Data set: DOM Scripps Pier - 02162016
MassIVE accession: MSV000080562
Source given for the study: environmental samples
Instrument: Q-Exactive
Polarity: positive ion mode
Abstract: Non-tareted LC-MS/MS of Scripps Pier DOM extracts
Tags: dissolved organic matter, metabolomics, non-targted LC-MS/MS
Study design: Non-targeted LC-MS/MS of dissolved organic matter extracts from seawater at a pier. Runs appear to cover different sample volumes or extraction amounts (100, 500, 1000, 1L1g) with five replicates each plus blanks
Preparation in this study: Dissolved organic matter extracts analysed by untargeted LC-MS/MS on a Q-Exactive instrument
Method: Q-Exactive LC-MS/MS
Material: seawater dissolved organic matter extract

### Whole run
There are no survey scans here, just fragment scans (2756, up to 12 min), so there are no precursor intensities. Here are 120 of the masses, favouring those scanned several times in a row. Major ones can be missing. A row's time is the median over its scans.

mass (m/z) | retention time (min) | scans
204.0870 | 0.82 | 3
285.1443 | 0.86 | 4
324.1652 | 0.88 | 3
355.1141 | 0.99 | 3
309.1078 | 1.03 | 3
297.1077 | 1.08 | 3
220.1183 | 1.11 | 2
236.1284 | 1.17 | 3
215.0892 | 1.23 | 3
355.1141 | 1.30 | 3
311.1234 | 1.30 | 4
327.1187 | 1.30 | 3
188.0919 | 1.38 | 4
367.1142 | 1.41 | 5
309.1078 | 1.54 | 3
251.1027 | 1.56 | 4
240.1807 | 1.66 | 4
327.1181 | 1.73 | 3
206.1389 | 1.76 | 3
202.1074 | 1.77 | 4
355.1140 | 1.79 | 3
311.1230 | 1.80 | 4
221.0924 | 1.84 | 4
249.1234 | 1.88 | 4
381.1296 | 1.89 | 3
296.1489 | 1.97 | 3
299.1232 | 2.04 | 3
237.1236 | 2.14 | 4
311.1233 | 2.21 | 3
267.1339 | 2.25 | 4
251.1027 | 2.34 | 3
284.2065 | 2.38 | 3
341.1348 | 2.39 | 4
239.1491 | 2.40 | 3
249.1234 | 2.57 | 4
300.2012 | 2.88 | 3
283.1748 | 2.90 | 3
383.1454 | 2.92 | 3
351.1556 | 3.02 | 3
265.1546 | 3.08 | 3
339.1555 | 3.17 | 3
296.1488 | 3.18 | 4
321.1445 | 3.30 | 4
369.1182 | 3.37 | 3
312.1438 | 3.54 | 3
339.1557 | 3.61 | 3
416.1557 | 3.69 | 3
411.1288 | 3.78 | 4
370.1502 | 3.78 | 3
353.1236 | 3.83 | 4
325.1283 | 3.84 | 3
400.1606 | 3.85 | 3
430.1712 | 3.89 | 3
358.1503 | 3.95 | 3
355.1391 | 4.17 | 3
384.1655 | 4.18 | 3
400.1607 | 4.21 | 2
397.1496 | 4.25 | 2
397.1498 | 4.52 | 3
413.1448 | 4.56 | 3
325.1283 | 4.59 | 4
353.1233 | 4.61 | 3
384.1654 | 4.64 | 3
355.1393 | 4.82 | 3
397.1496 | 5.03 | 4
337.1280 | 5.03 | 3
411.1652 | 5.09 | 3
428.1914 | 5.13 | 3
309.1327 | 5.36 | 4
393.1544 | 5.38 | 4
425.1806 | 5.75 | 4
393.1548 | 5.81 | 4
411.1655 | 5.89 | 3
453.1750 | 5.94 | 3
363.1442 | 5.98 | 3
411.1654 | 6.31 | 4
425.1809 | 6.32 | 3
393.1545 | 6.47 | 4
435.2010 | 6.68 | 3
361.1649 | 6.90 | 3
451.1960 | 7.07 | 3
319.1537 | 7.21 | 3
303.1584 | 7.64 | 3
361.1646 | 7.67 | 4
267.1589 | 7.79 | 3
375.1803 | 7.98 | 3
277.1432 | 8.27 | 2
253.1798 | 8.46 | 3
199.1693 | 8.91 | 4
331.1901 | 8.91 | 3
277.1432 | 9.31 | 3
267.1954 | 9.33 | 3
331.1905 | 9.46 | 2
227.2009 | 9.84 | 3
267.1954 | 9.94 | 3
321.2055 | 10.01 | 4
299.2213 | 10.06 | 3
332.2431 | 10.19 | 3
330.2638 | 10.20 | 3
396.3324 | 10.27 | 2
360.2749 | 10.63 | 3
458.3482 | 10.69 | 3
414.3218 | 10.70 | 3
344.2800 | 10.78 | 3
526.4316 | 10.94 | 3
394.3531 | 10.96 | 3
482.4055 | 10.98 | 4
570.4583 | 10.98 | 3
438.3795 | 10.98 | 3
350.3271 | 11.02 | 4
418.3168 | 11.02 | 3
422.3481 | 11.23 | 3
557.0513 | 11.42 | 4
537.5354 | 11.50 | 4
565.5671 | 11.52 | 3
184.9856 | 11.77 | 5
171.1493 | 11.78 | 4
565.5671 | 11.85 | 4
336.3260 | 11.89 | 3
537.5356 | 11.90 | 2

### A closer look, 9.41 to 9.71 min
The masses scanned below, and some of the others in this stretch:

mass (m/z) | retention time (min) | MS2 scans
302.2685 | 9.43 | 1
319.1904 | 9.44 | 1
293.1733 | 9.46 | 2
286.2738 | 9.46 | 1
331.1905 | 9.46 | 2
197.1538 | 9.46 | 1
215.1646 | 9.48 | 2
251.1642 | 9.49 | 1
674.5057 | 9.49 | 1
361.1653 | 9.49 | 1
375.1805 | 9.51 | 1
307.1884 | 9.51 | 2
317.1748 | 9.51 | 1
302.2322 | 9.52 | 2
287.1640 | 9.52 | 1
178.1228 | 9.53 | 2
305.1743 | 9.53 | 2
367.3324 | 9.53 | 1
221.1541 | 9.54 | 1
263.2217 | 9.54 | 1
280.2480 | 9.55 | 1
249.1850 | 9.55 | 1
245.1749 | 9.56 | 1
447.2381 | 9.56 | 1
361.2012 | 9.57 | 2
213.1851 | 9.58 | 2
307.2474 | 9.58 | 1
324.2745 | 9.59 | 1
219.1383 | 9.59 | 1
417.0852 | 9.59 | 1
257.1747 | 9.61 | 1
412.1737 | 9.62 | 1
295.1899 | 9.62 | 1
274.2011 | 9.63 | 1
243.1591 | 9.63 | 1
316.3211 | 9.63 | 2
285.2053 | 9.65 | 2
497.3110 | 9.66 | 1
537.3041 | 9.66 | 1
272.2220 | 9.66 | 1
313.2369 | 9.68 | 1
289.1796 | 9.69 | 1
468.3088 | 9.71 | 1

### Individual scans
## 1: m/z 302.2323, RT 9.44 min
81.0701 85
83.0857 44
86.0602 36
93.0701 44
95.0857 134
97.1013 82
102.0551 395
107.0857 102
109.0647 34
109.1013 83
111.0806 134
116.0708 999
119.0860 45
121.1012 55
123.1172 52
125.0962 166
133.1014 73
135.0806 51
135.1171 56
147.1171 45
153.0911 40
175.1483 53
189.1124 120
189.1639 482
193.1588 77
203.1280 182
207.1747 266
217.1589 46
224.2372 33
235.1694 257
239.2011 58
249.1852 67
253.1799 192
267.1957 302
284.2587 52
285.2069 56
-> Composition C16H32NO4+; not identified further. Confidence 0.92.
Annotated peaks:
- 81.0701: C6H9+
- 83.0857: C6H11+
- 93.0701: C7H9+
- 95.0857: C7H11+
- 97.1013: C7H13+
- 107.0857: C8H11+
- 109.1013: C8H13+ (loss of C8H19NO4)
- 111.0806: C7H11O+ (loss of C9H21NO3)
- 119.0860: C9H11+
- 121.1012: C9H13+
- 123.1172: C9H15+ (loss of C7H17NO4)
- 125.0962: C8H13O+ (loss of C8H19NO3)
- 133.1014: C10H13+
- 135.0806: C9H11O+
- 135.1171: C10H15+
- 147.1171: C11H15+
- 175.1483: C13H19+
- 189.1124: C9H17O4+ (loss of C7H15N)
- 189.1639: C14H21+
- 193.1588: C13H21O+
- 203.1280: C10H19O4+ (loss of C6H13N)
- 207.1747: C14H23O+
- 217.1589: C15H21O+
- 235.1694: C15H23O2+
- 239.2011: C15H27O2+ (loss of CH5NO2)
- 249.1852: C16H25O2+ (loss of 2 H2O + NH3)
- 253.1799: C15H25O3+
- 267.1957: C16H27O3+ (loss of H2O + NH3)
- 285.2069: C16H29O4+ (loss of NH3)

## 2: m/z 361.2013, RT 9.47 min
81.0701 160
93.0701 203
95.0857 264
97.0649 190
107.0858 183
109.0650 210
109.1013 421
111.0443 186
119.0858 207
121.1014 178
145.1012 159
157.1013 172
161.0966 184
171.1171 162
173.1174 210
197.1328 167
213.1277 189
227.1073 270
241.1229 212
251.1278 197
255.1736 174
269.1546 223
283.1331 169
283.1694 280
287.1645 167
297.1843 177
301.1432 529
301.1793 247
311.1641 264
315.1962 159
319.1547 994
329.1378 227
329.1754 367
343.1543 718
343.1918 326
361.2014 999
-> Composition C21H29O5+; not identified further. Confidence 1.00.
Annotated peaks:
- 81.0701: C6H9+
- 93.0701: C7H9+
- 95.0857: C7H11+
- 97.0649: C6H9O+
- 107.0858: C8H11+
- 109.0650: C7H9O+
- 109.1013: C8H13+
- 111.0443: C6H7O2+
- 119.0858: C9H11+
- 121.1014: C9H13+
- 145.1012: C11H13+
- 157.1013: C12H13+
- 161.0966: C11H13O+
- 171.1171: C13H15+ (loss of C8H14O5)
- 173.1174: C9H17O3+ (loss of C12H12O2)
- 197.1328: C15H17+ (loss of C6H12O5)
- 213.1277: C15H17O+ (loss of C6H12O4)
- 227.1073: C15H15O2+ (loss of C6H14O3)
- 241.1229: C16H17O2+ (loss of C5H12O3)
- 251.1278: C14H19O4+ (loss of C7H10O)
- 269.1546: C18H21O2+ (loss of C3H8O3)
- 283.1331: C18H19O3+
- 283.1694: C19H23O2+ (loss of C2H6O3)
- 287.1645: C18H23O3+ (loss of C3H6O2)
- 297.1843: C20H25O2+ (loss of CH2O2 + H2O)
- 301.1432: C18H21O4+ (loss of C3H8O)
- 301.1793: C19H25O3+ (loss of C2H4O2)
- 311.1641: C20H23O3+
- 315.1962: C20H27O3+ (loss of CH2O2)
- 319.1547: C18H23O5+ (loss of C3H6)
- 329.1754: C20H25O4+ (loss of CH4O)
- 343.1918: C21H27O4+ (loss of H2O)
- 361.2014: precursor

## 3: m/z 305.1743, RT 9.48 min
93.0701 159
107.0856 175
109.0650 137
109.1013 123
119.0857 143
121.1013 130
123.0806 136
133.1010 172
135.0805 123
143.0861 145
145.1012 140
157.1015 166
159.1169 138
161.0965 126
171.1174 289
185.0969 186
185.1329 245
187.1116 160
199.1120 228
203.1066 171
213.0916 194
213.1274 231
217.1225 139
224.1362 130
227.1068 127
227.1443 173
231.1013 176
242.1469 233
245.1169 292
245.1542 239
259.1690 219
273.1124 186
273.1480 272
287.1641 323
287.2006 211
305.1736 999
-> Composition C18H25O4+; not identified further. Confidence 1.00.
Annotated peaks:
- 93.0701: C7H9+
- 107.0856: C8H11+ (loss of C10H14O4)
- 109.0650: C7H9O+ (loss of C11H16O3)
- 109.1013: C8H13+ (loss of C10H12O4)
- 119.0857: C9H11+ (loss of C9H14O4)
- 121.1013: C9H13+ (loss of C9H12O4)
- 123.0806: C8H11O+ (loss of C10H14O3)
- 133.1010: C10H13+ (loss of C8H12O4)
- 135.0805: C9H11O+ (loss of C9H14O3)
- 143.0861: C11H11+ (loss of C7H14O4)
- 145.1012: C11H13+ (loss of C7H12O4)
- 157.1015: C12H13+ (loss of C6H12O4)
- 159.1169: C12H15+ (loss of C6H10O4)
- 161.0965: C11H13O+ (loss of C7H12O3)
- 171.1174: C13H15+ (loss of C5H10O4)
- 185.0969: C13H13O+ (loss of C5H12O3)
- 185.1329: C14H17+ (loss of C4H8O4)
- 187.1116: C13H15O+ (loss of C5H10O3)
- 199.1120: C14H15O+ (loss of C4H10O3)
- 203.1066: C13H15O2+ (loss of C5H10O2)
- 213.1274: C15H17O+ (loss of C3H8O3)
- 217.1225: C14H17O2+ (loss of C4H8O2)
- 227.1068: C15H15O2+
- 227.1443: C16H19O+ (loss of C2H6O3)
- 231.1013: C14H15O3+ (loss of C4H10O)
- 245.1169: C15H17O3+ (loss of C3H8O)
- 245.1542: C16H21O2+ (loss of C2H4O2)
- 259.1690: C17H23O2+ (loss of CH2O2)
- 273.1480: C17H21O3+ (loss of CH4O)
- 287.1641: C18H23O3+ (loss of H2O)
- 305.1736: precursor

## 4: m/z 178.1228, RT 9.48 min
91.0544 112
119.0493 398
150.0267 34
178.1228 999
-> Composition C11H16NO+; not identified further. Confidence 1.00.
Annotated peaks:
- 91.0544: C7H7+ (loss of C4H9NO)
- 119.0493: C8H7O+ (loss of C3H9N)
- 178.1228: precursor
Chance of each structure for C11H16NO [M]+:
- trimethyl(phenacyl)azanium, C[N+](C)(C)CC(=O)c1ccccc1 0.31
- not listed 0.69

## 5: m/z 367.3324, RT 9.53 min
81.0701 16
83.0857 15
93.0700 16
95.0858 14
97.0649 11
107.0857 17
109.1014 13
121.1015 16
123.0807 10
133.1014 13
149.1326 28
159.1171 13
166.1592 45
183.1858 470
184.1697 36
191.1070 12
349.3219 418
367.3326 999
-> Composition C22H43N2O2+; not identified further. Confidence 0.98. Class: Lactams.
Annotated peaks:
- 149.1326: C11H17+
- 166.1592: C11H20N+
- 183.1858: C11H23N2+ (loss of C11H20O2)
- 184.1697: C11H22NO+ (loss of C11H21NO)
- 349.3219: C22H41N2O+ (loss of H2O)
- 367.3326: precursor

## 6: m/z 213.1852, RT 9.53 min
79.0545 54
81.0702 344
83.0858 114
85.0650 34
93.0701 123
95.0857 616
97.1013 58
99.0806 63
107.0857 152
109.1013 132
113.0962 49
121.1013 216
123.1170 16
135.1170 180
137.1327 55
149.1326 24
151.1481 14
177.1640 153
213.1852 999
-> C13H25O2+; most likely C13H24O2 as [M+H]+. No structure assigned. Confidence 0.90.
Annotated peaks:
- 79.0545: C6H7+
- 81.0702: C6H9+ (loss of C7H16O2)
- 83.0858: C6H11+ (loss of C7H14O2)
- 85.0650: C5H9O+ (loss of C8H16O)
- 93.0701: C7H9+
- 95.0857: C7H11+ (loss of C6H14O2)
- 97.1013: C7H13+ (loss of C6H12O2)
- 99.0806: C6H11O+ (loss of C7H14O)
- 107.0857: C8H11+
- 109.1013: C8H13+ (loss of C5H12O2)
- 113.0962: C7H13O+ (loss of C6H12O)
- 135.1170: C10H15+
- 137.1327: C10H17+ (loss of C3H8O2)
- 177.1640: C13H21+ (loss of 2 H2O)
- 213.1852: precursor

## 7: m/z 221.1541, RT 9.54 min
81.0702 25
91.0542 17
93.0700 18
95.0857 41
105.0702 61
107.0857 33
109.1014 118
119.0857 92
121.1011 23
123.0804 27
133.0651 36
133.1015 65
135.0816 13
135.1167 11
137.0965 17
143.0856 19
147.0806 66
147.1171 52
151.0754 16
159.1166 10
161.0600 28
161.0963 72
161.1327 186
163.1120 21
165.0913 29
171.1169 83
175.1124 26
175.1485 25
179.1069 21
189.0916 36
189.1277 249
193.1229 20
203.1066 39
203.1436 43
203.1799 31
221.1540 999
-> Composition C14H21O2+; not identified further. Confidence 1.00.
Annotated peaks:
- 81.0702: C6H9+ (loss of C8H12O2)
- 91.0542: C7H7+ (loss of C7H14O2)
- 93.0700: C7H9+ (loss of C7H12O2)
- 95.0857: C7H11+ (loss of C7H10O2)
- 105.0702: C8H9+ (loss of C6H12O2)
- 107.0857: C8H11+ (loss of C6H10O2)
- 109.1014: C8H13+ (loss of C6H8O2)
- 119.0857: C9H11+ (loss of C5H10O2)
- 121.1011: C9H13+ (loss of C5H8O2)
- 123.0804: C8H11O+ (loss of C6H10O)
- 133.0651: C9H9O+ (loss of C5H12O)
- 133.1015: C10H13+ (loss of C4H8O2)
- 135.0816: C9H11O+ (loss of C5H10O)
- 135.1167: C10H15+ (loss of C4H6O2)
- 137.0965: C9H13O+ (loss of C5H8O)
- 143.0856: C11H11+
- 147.0806: C10H11O+ (loss of C4H10O)
- 147.1171: C11H15+ (loss of C3H6O2)
- 151.0754: C9H11O2+ (loss of C5H10)
- 159.1166: C12H15+ (loss of C2H6O2)
- 161.0963: C11H13O+ (loss of C3H8O)
- 161.1327: C12H17+ (loss of C2H4O2)
- 163.1120: C11H15O+ (loss of C3H6O)
- 165.0913: C10H13O2+ (loss of C4H8)
- 171.1169: C13H15+
- 175.1124: C12H15O+ (loss of C2H6O)
- 175.1485: C13H19+ (loss of CH2O2)
- 179.1069: C11H15O2+ (loss of C3H6)
- 189.1277: C13H17O+ (loss of CH4O)
- 193.1229: C12H17O2+ (loss of C2H4)
- 203.1436: C14H19O+ (loss of H2O)
- 221.1540: precursor

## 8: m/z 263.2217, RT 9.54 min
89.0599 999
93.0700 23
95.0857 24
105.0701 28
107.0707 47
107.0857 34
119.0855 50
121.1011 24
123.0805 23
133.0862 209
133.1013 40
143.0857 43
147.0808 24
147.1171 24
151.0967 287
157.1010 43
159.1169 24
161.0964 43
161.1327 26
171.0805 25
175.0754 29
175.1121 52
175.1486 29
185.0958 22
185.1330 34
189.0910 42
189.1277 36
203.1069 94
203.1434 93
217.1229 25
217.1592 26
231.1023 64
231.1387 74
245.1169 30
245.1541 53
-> [M+H]+ of C14H30O4; a weak lead is 2-[2-(2-octoxyethoxy)ethoxy]ethanol, CCCCCCCCOCCOCCOCCO or something close to it. Confidence 0.51. Class: Organooxygen compounds.
Annotated peaks:
- 107.0707: C4H11O3+ (loss of C10H20O)
- 119.0855: C9H11+
- 151.0967: C6H15O4+ (loss of C8H16)
Chance of each structure for C14H30O4 [M+H]+:
- 2-[2-(2-octoxyethoxy)ethoxy]ethanol, CCCCCCCCOCCOCCOCCO 0.20
- not listed 0.80

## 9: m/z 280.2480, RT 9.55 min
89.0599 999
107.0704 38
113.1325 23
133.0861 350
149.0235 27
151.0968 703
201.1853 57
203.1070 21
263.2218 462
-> Comes out with scan 8, and the two masses fit one molecule, C14H30O4, as [M+H]+ there and [M+NH4]+ here. The ion is then C14H34NO4+.
Annotated peaks:
- 151.0968: C6H15O4+ (loss of C8H19N)
- 201.1853: C12H25O2+
- 263.2218: C14H31O4+ (loss of NH3)
Chance of each structure for C14H30O4 [M+NH4]+:
- 2-[2-(2-octoxyethoxy)ethoxy]ethanol, CCCCCCCCOCCOCCOCCO 0.43
- not listed 0.57

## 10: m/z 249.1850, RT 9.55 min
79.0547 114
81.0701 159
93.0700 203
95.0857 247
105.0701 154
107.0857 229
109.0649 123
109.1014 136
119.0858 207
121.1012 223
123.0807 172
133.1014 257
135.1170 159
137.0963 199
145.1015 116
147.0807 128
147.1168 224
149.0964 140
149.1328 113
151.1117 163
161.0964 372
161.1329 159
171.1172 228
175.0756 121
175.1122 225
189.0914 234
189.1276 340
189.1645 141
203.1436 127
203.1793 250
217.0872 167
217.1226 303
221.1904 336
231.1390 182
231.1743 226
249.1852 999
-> Composition C16H25O2+; not identified further. Confidence 1.00.
Annotated peaks:
- 79.0547: C6H7+ (loss of C10H18O2)
- 81.0701: C6H9+ (loss of C10H16O2)
- 93.0700: C7H9+ (loss of C9H16O2)
- 95.0857: C7H11+ (loss of C9H14O2)
- 105.0701: C8H9+ (loss of C8H16O2)
- 107.0857: C8H11+ (loss of C8H14O2)
- 109.0649: C7H9O+ (loss of C9H16O)
- 109.1014: C8H13+ (loss of C8H12O2)
- 119.0858: C9H11+ (loss of C7H14O2)
- 121.1012: C9H13+ (loss of C7H12O2)
- 123.0807: C8H11O+ (loss of C8H14O)
- 133.1014: C10H13+ (loss of C6H12O2)
- 135.1170: C10H15+ (loss of C6H10O2)
- 137.0963: C9H13O+ (loss of C7H12O)
- 145.1015: C11H13+ (loss of C5H12O2)
- 147.0807: C10H11O+ (loss of C6H14O)
- 147.1168: C11H15+ (loss of C5H10O2)
- 149.0964: C10H13O+ (loss of C6H12O)
- 149.1328: C11H17+ (loss of C5H8O2)
- 151.1117: C10H15O+ (loss of C6H10O)
- 161.0964: C11H13O+ (loss of C5H12O)
- 161.1329: C12H17+ (loss of C4H8O2)
- 171.1172: C13H15+
- 175.1122: C12H15O+ (loss of C4H10O)
- 189.1276: C13H17O+ (loss of C3H8O)
- 189.1645: C14H21+ (loss of C2H4O2)
- 203.1436: C14H19O+ (loss of C2H6O)
- 203.1793: C15H23+ (loss of CH2O2)
- 221.1904: C15H25O+ (loss of CO)
- 231.1743: C16H23O+ (loss of H2O)
- 249.1852: precursor

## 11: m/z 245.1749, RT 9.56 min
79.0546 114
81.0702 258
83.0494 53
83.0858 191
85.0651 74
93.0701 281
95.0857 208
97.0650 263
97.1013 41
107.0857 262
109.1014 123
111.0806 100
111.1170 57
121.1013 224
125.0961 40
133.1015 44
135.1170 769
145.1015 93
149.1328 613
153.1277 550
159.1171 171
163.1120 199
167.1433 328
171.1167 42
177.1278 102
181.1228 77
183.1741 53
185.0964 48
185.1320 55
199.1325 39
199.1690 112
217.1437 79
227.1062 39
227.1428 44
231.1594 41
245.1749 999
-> C13H25O4+; most likely C13H24O4 as [M+H]+. No structure assigned. Confidence 0.98.
Annotated peaks:
- 79.0546: C6H7+
- 81.0702: C6H9+ (loss of C7H16O4)
- 83.0494: C5H7O+ (loss of C8H18O3)
- 83.0858: C6H11+ (loss of C7H14O4)
- 85.0651: C5H9O+ (loss of C8H16O3)
- 93.0701: C7H9+
- 95.0857: C7H11+ (loss of C6H14O4)
- 97.0650: C6H9O+ (loss of C7H16O3)
- 97.1013: C7H13+ (loss of C6H12O4)
- 107.0857: C8H11+
- 109.1014: C8H13+ (loss of C5H12O4)
- 111.0806: C7H11O+ (loss of C6H14O3)
- 111.1170: C8H15+ (loss of C5H10O4)
- 121.1013: C9H13+
- 125.0961: C8H13O+ (loss of C5H12O3)
- 133.1015: C10H13+
- 135.1170: C10H15+
- 145.1015: C11H13+
- 149.1328: C11H17+
- 153.1277: C10H17O+ (loss of C3H8O3)
- 159.1171: C12H15+
- 163.1120: C11H15O+
- 167.1433: C11H19O+ (loss of C2H6O3)
- 177.1278: C12H17O+
- 181.1228: C11H17O2+
- 183.1741: C12H23O+ (loss of CH2O3)
- 199.1325: C11H19O3+ (loss of C2H6O)
- 199.1690: C12H23O2+ (loss of CH2O2)
- 217.1437: C11H21O4+ (loss of C2H4)
- 231.1594: C12H23O4+ (loss of CH2)
- 245.1749: precursor

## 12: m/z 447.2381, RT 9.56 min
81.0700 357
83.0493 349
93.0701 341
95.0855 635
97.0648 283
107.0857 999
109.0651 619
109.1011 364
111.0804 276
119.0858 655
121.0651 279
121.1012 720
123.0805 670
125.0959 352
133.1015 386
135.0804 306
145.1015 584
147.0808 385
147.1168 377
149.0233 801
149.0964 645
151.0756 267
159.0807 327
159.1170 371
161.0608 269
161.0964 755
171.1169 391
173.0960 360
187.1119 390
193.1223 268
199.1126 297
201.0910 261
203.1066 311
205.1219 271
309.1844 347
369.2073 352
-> Composition C25H35O7+; not identified further. Confidence 0.99.
Annotated peaks:
- 81.0700: C6H9+
- 83.0493: C5H7O+
- 93.0701: C7H9+
- 95.0855: C7H11+
- 97.0648: C6H9O+
- 107.0857: C8H11+
- 109.0651: C7H9O+
- 109.1011: C8H13+
- 111.0804: C7H11O+
- 119.0858: C9H11+
- 121.0651: C8H9O+
- 121.1012: C9H13+
- 123.0805: C8H11O+
- 125.0959: C8H13O+
- 133.1015: C10H13+
- 135.0804: C9H11O+
- 145.1015: C11H13+
- 147.0808: C10H11O+
- 147.1168: C11H15+
- 149.0233: C8H5O3+
- 149.0964: C10H13O+
- 151.0756: C9H11O2+
- 159.0807: C11H11O+
- 159.1170: C12H15+
- 161.0608: C10H9O2+
- 161.0964: C11H13O+
- 171.1169: C13H15+
- 173.0960: C12H13O+
- 187.1119: C13H15O+
- 193.1223: C12H17O2+
- 199.1126: C14H15O+
- 201.0910: C13H13O2+
- 203.1066: C13H15O2+
- 205.1219: C13H17O2+
- 309.1844: C21H25O2+ (loss of C4H10O5)
- 369.2073: C23H29O4+ (loss of C2H6O3)
Chance of each structure for C25H34O7 [M+H]+:
- Atranone B, COC1=C(C(C)C)C2CC=C(C)C3OC(C)(O)C4C(=O)OC(=C(C)CCC2(C)OC1=O)C34 0.26
- C=C1C2CCC3(C)C(C(C)=O)OC(=O)CC13OC1CC(=O)C(C)(C)C(CC(=O)OC)C12C 0.07
- Acetylstrophanthidin, CC(=O)OC1CCC2(C=O)C3CCC4(C)C(C5=CC(=O)OC5)CCC4(O)C3CCC2(O)C1 0.07
- CCC(=O)C=CC=CC(OC(C)=O)C(C=CC=CCC=CCCCC(=O)OC)OC(C)=O 0.04
- not listed 0.56

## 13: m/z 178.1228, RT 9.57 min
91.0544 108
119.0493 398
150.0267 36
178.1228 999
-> Composition C11H16NO+; not identified further. Confidence 1.00.
Annotated peaks:
- 91.0544: C7H7+ (loss of C4H9NO)
- 119.0493: C8H7O+ (loss of C3H9N)
- 178.1228: precursor
Chance of each structure for C11H16NO [M]+:
- trimethyl(phenacyl)azanium, C[N+](C)(C)CC(=O)c1ccccc1 0.31
- not listed 0.69

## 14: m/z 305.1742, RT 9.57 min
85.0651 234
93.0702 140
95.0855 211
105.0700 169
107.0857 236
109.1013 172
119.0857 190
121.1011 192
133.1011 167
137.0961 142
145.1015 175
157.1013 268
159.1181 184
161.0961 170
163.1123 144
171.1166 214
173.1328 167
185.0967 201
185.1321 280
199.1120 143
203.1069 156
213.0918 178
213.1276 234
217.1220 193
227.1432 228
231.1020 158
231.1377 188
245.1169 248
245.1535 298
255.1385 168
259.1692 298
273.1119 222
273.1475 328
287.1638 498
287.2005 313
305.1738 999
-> Composition C18H25O4+; not identified further. Confidence 0.98.
Annotated peaks:
- 85.0651: C5H9O+
- 93.0702: C7H9+
- 95.0855: C7H11+
- 105.0700: C8H9+
- 107.0857: C8H11+ (loss of C10H14O4)
- 109.1013: C8H13+ (loss of C10H12O4)
- 119.0857: C9H11+ (loss of C9H14O4)
- 121.1011: C9H13+ (loss of C9H12O4)
- 133.1011: C10H13+ (loss of C8H12O4)
- 137.0961: C9H13O+ (loss of C9H12O3)
- 145.1015: C11H13+ (loss of C7H12O4)
- 157.1013: C12H13+ (loss of C6H12O4)
- 161.0961: C11H13O+ (loss of C7H12O3)
- 163.1123: C11H15O+ (loss of C7H10O3)
- 171.1166: C13H15+ (loss of C5H10O4)
- 173.1328: C13H17+ (loss of C5H8O4)
- 185.0967: C13H13O+ (loss of C5H12O3)
- 185.1321: C14H17+ (loss of C4H8O4)
- 199.1120: C14H15O+ (loss of C4H10O3)
- 203.1069: C13H15O2+ (loss of C5H10O2)
- 213.1276: C15H17O+ (loss of C3H8O3)
- 217.1220: C14H17O2+ (loss of C4H8O2)
- 227.1432: C16H19O+ (loss of C2H6O3)
- 231.1020: C14H15O3+ (loss of C4H10O)
- 231.1377: C15H19O2+ (loss of C3H6O2)
- 245.1169: C15H17O3+ (loss of C3H8O)
- 245.1535: C16H21O2+ (loss of C2H4O2)
- 255.1385: C17H19O2+
- 259.1692: C17H23O2+ (loss of CH2O2)
- 287.1638: C18H23O3+ (loss of H2O)
- 305.1738: precursor

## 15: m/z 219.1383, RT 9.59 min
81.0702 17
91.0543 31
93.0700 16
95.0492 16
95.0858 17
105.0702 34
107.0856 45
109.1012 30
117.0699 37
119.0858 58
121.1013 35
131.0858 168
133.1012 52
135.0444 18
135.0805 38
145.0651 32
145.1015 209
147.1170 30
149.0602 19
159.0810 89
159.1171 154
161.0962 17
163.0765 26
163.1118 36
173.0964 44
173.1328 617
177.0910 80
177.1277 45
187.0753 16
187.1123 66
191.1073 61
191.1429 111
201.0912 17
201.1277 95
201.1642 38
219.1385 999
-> Composition C14H19O2+; not identified further. Confidence 1.00.
Annotated peaks:
- 91.0543: C7H7+ (loss of C7H12O2)
- 105.0702: C8H9+ (loss of C6H10O2)
- 107.0856: C8H11+ (loss of C6H8O2)
- 109.1012: C8H13+ (loss of C6H6O2)
- 117.0699: C9H9+ (loss of C5H10O2)
- 119.0858: C9H11+ (loss of C5H8O2)
- 121.1013: C9H13+ (loss of C5H6O2)
- 131.0858: C10H11+ (loss of C4H8O2)
- 133.1012: C10H13+ (loss of C4H6O2)
- 135.0805: C9H11O+ (loss of C5H8O)
- 145.0651: C10H9O+ (loss of C4H10O)
- 145.1015: C11H13+ (loss of C3H6O2)
- 147.1170: C11H15+ (loss of C3H4O2)
- 159.0810: C11H11O+ (loss of C3H8O)
- 159.1171: C12H15+ (loss of C2H4O2)
- 163.0765: C10H11O2+ (loss of C4H8)
- 163.1118: C11H15O+ (loss of C3H4O)
- 173.0964: C12H13O+ (loss of C2H6O)
- 173.1328: C13H17+ (loss of CH2O2)
- 177.0910: C11H13O2+ (loss of C3H6)
- 177.1277: C12H17O+ (loss of C2H2O)
- 187.1123: C13H15O+ (loss of CH4O)
- 191.1073: C12H15O2+ (loss of C2H4)
- 191.1429: C13H19O+ (loss of CO)
- 201.1277: C14H17O+ (loss of H2O)
- 219.1385: precursor

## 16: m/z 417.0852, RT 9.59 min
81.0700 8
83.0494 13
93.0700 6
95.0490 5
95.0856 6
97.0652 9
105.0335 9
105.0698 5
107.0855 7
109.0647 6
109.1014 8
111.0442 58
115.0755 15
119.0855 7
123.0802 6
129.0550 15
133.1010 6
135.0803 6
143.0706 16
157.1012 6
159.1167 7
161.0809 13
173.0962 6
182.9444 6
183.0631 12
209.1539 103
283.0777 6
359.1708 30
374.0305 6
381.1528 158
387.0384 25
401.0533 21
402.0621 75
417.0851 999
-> Fragments with one fitting formula: 143.0706 C7H11O3+, 129.0550 C6H9O3+, 115.0755 C6H11O2+, 111.0442 C6H7O2+, 97.0652 C6H9O+, 83.0494 C5H7O+, 81.0700 C6H9+. No formula scored well. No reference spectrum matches.

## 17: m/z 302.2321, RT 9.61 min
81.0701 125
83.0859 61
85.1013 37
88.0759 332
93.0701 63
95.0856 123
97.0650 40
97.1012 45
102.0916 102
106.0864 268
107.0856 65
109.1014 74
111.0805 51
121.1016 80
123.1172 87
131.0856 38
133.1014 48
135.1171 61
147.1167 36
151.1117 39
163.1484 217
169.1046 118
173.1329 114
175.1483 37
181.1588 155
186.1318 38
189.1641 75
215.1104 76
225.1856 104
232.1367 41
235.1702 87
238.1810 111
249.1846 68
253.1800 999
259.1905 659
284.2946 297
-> Composition C16H32NO4+; not identified further. Confidence 1.00.
Annotated peaks:
- 81.0701: C6H9+
- 83.0859: C6H11+
- 93.0701: C7H9+
- 95.0856: C7H11+
- 97.0650: C6H9O+
- 97.1012: C7H13+
- 107.0856: C8H11+
- 109.1014: C8H13+ (loss of C8H19NO4)
- 111.0805: C7H11O+ (loss of C9H21NO3)
- 121.1016: C9H13+
- 123.1172: C9H15+ (loss of C7H17NO4)
- 133.1014: C10H13+
- 135.1171: C10H15+
- 163.1484: C12H19+
- 173.1329: C13H17+
- 181.1588: C12H21O+ (loss of C4H11NO3)
- 189.1641: C14H21+
- 225.1856: C14H25O2+ (loss of C2H7NO2)
- 235.1702: C15H23O2+
- 238.1810: C14H24NO2+
- 249.1846: C16H25O2+ (loss of 2 H2O + NH3)
- 253.1800: C15H25O3+
- 259.1905: C14H27O4+ (loss of C2H5N)

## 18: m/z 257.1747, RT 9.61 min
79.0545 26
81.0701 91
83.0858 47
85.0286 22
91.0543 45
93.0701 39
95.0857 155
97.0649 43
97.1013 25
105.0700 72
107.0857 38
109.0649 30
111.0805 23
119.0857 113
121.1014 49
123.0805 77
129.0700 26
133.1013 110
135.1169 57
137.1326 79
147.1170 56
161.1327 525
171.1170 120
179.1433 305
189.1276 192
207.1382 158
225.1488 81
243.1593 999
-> Composition C14H25O4+; not identified further. Confidence 1.00.
Annotated peaks:
- 81.0701: C6H9+ (loss of C8H16O4)
- 83.0858: C6H11+ (loss of C8H14O4)
- 91.0543: C7H7+
- 95.0857: C7H11+ (loss of C7H14O4)
- 97.0649: C6H9O+ (loss of C8H16O3)
- 105.0700: C8H9+
- 119.0857: C9H11+
- 121.1014: C9H13+ (loss of C5H12O4)
- 123.0805: C8H11O+ (loss of C6H14O3)
- 133.1013: C10H13+
- 135.1169: C10H15+ (loss of C4H10O4)
- 137.1326: C10H17+ (loss of C4H8O4)
- 147.1170: C11H15+
- 161.1327: C12H17+
- 171.1170: C13H15+
- 179.1433: C12H19O+ (loss of C2H6O3)
- 189.1276: C13H17O+
- 207.1382: C13H19O2+
- 225.1488: C13H21O3+ (loss of CH4O)
- 243.1593: C13H23O4+ (loss of CH2)

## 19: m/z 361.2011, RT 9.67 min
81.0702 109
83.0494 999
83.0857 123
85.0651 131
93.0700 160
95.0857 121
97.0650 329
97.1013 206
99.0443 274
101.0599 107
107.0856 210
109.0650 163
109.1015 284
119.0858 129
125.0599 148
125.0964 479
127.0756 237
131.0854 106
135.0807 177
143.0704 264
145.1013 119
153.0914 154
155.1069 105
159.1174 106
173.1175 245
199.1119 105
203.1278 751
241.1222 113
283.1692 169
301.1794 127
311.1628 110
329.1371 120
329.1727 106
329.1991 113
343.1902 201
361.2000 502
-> Composition C21H29O5+; not identified further. Confidence 1.00.
Annotated peaks:
- 81.0702: C6H9+
- 83.0494: C5H7O+
- 83.0857: C6H11+
- 85.0651: C5H9O+
- 93.0700: C7H9+
- 95.0857: C7H11+
- 97.0650: C6H9O+
- 97.1013: C7H13+
- 99.0443: C5H7O2+
- 101.0599: C5H9O2+
- 107.0856: C8H11+
- 109.0650: C7H9O+
- 109.1015: C8H13+
- 119.0858: C9H11+
- 125.0599: C7H9O2+
- 125.0964: C8H13O+
- 127.0756: C7H11O2+
- 131.0854: C10H11+
- 135.0807: C9H11O+
- 143.0704: C7H11O3+
- 145.1013: C11H13+
- 153.0914: C9H13O2+
- 155.1069: C9H15O2+
- 159.1174: C12H15+
- 173.1175: C9H17O3+ (loss of C12H12O2)
- 199.1119: C14H15O+ (loss of C7H14O4)
- 203.1278: C10H19O4+ (loss of C11H10O)
- 241.1222: C16H17O2+ (loss of C5H12O3)
- 283.1692: C19H23O2+ (loss of C2H6O3)
- 301.1794: C19H25O3+ (loss of C2H4O2)
- 343.1902: C21H27O4+ (loss of H2O)
- 361.2000: precursor

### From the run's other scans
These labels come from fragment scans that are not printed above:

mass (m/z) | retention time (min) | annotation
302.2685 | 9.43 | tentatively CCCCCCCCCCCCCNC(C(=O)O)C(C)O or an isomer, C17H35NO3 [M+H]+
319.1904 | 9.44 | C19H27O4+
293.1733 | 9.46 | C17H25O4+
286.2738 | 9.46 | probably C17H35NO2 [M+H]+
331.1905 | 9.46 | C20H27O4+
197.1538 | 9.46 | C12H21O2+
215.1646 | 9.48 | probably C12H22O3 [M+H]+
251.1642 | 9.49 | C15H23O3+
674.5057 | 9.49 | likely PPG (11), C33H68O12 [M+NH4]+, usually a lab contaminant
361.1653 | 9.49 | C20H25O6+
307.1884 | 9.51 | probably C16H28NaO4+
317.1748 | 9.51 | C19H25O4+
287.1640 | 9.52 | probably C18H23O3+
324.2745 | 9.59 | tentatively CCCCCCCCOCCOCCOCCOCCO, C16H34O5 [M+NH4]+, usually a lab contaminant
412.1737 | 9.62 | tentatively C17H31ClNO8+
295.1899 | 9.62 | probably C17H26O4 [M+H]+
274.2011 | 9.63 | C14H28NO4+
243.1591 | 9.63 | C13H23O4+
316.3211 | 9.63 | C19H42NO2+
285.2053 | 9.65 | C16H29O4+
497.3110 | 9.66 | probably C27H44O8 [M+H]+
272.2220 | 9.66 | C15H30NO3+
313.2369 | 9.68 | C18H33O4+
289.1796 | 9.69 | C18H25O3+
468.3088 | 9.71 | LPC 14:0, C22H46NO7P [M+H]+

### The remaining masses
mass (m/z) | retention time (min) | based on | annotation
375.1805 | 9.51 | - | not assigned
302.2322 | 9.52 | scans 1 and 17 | C16H32NO4+
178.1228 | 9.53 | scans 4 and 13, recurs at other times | C11H16NO+ (perhaps background, or a peak's tail)
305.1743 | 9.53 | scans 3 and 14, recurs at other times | C18H25O4+ (perhaps background, or a peak's tail)
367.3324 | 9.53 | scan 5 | C22H43N2O2+
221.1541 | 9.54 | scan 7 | C14H21O2+
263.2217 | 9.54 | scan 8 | tentatively 2-[2-(2-octoxyethoxy)ethoxy]ethanol or an isomer, C14H30O4 [M+H]+, usually a lab contaminant
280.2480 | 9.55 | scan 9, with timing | probably [M+NH4]+ of the molecule that gives 263.2217 (tentatively 2-[2-(2-octoxyethoxy)ethoxy]ethanol or an isomer), usually a lab contaminant
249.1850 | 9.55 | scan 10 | C16H25O2+
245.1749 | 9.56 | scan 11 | probably C13H24O4 [M+H]+
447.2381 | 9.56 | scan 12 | C25H35O7+
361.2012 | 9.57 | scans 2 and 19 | C21H29O5+
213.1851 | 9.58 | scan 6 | probably C13H24O2 [M+H]+
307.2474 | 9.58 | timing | probably [M+H]+ of the molecule that gives 324.2745 (tentatively CCCCCCCCOCCOCCOCCOCCO), usually a lab contaminant
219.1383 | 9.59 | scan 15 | C14H19O2+
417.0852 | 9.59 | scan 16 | not assigned
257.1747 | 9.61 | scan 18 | C14H25O4+
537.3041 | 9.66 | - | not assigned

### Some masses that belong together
- At 9.54 min, 2 masses probably come from one molecule, tentatively 2-[2-(2-octoxyethoxy)ethoxy]ethanol or an isomer (C14H30O4), usually a lab contaminant: 263.2217 [M+H]+ and 280.2480 [M+NH4]+.
- At 9.59 min, 2 masses probably come from one molecule, tentatively CCCCCCCCOCCOCCOCCOCCO (C16H34O5), usually a lab contaminant: 324.2745 [M+NH4]+ and 307.2474 [M+H]+.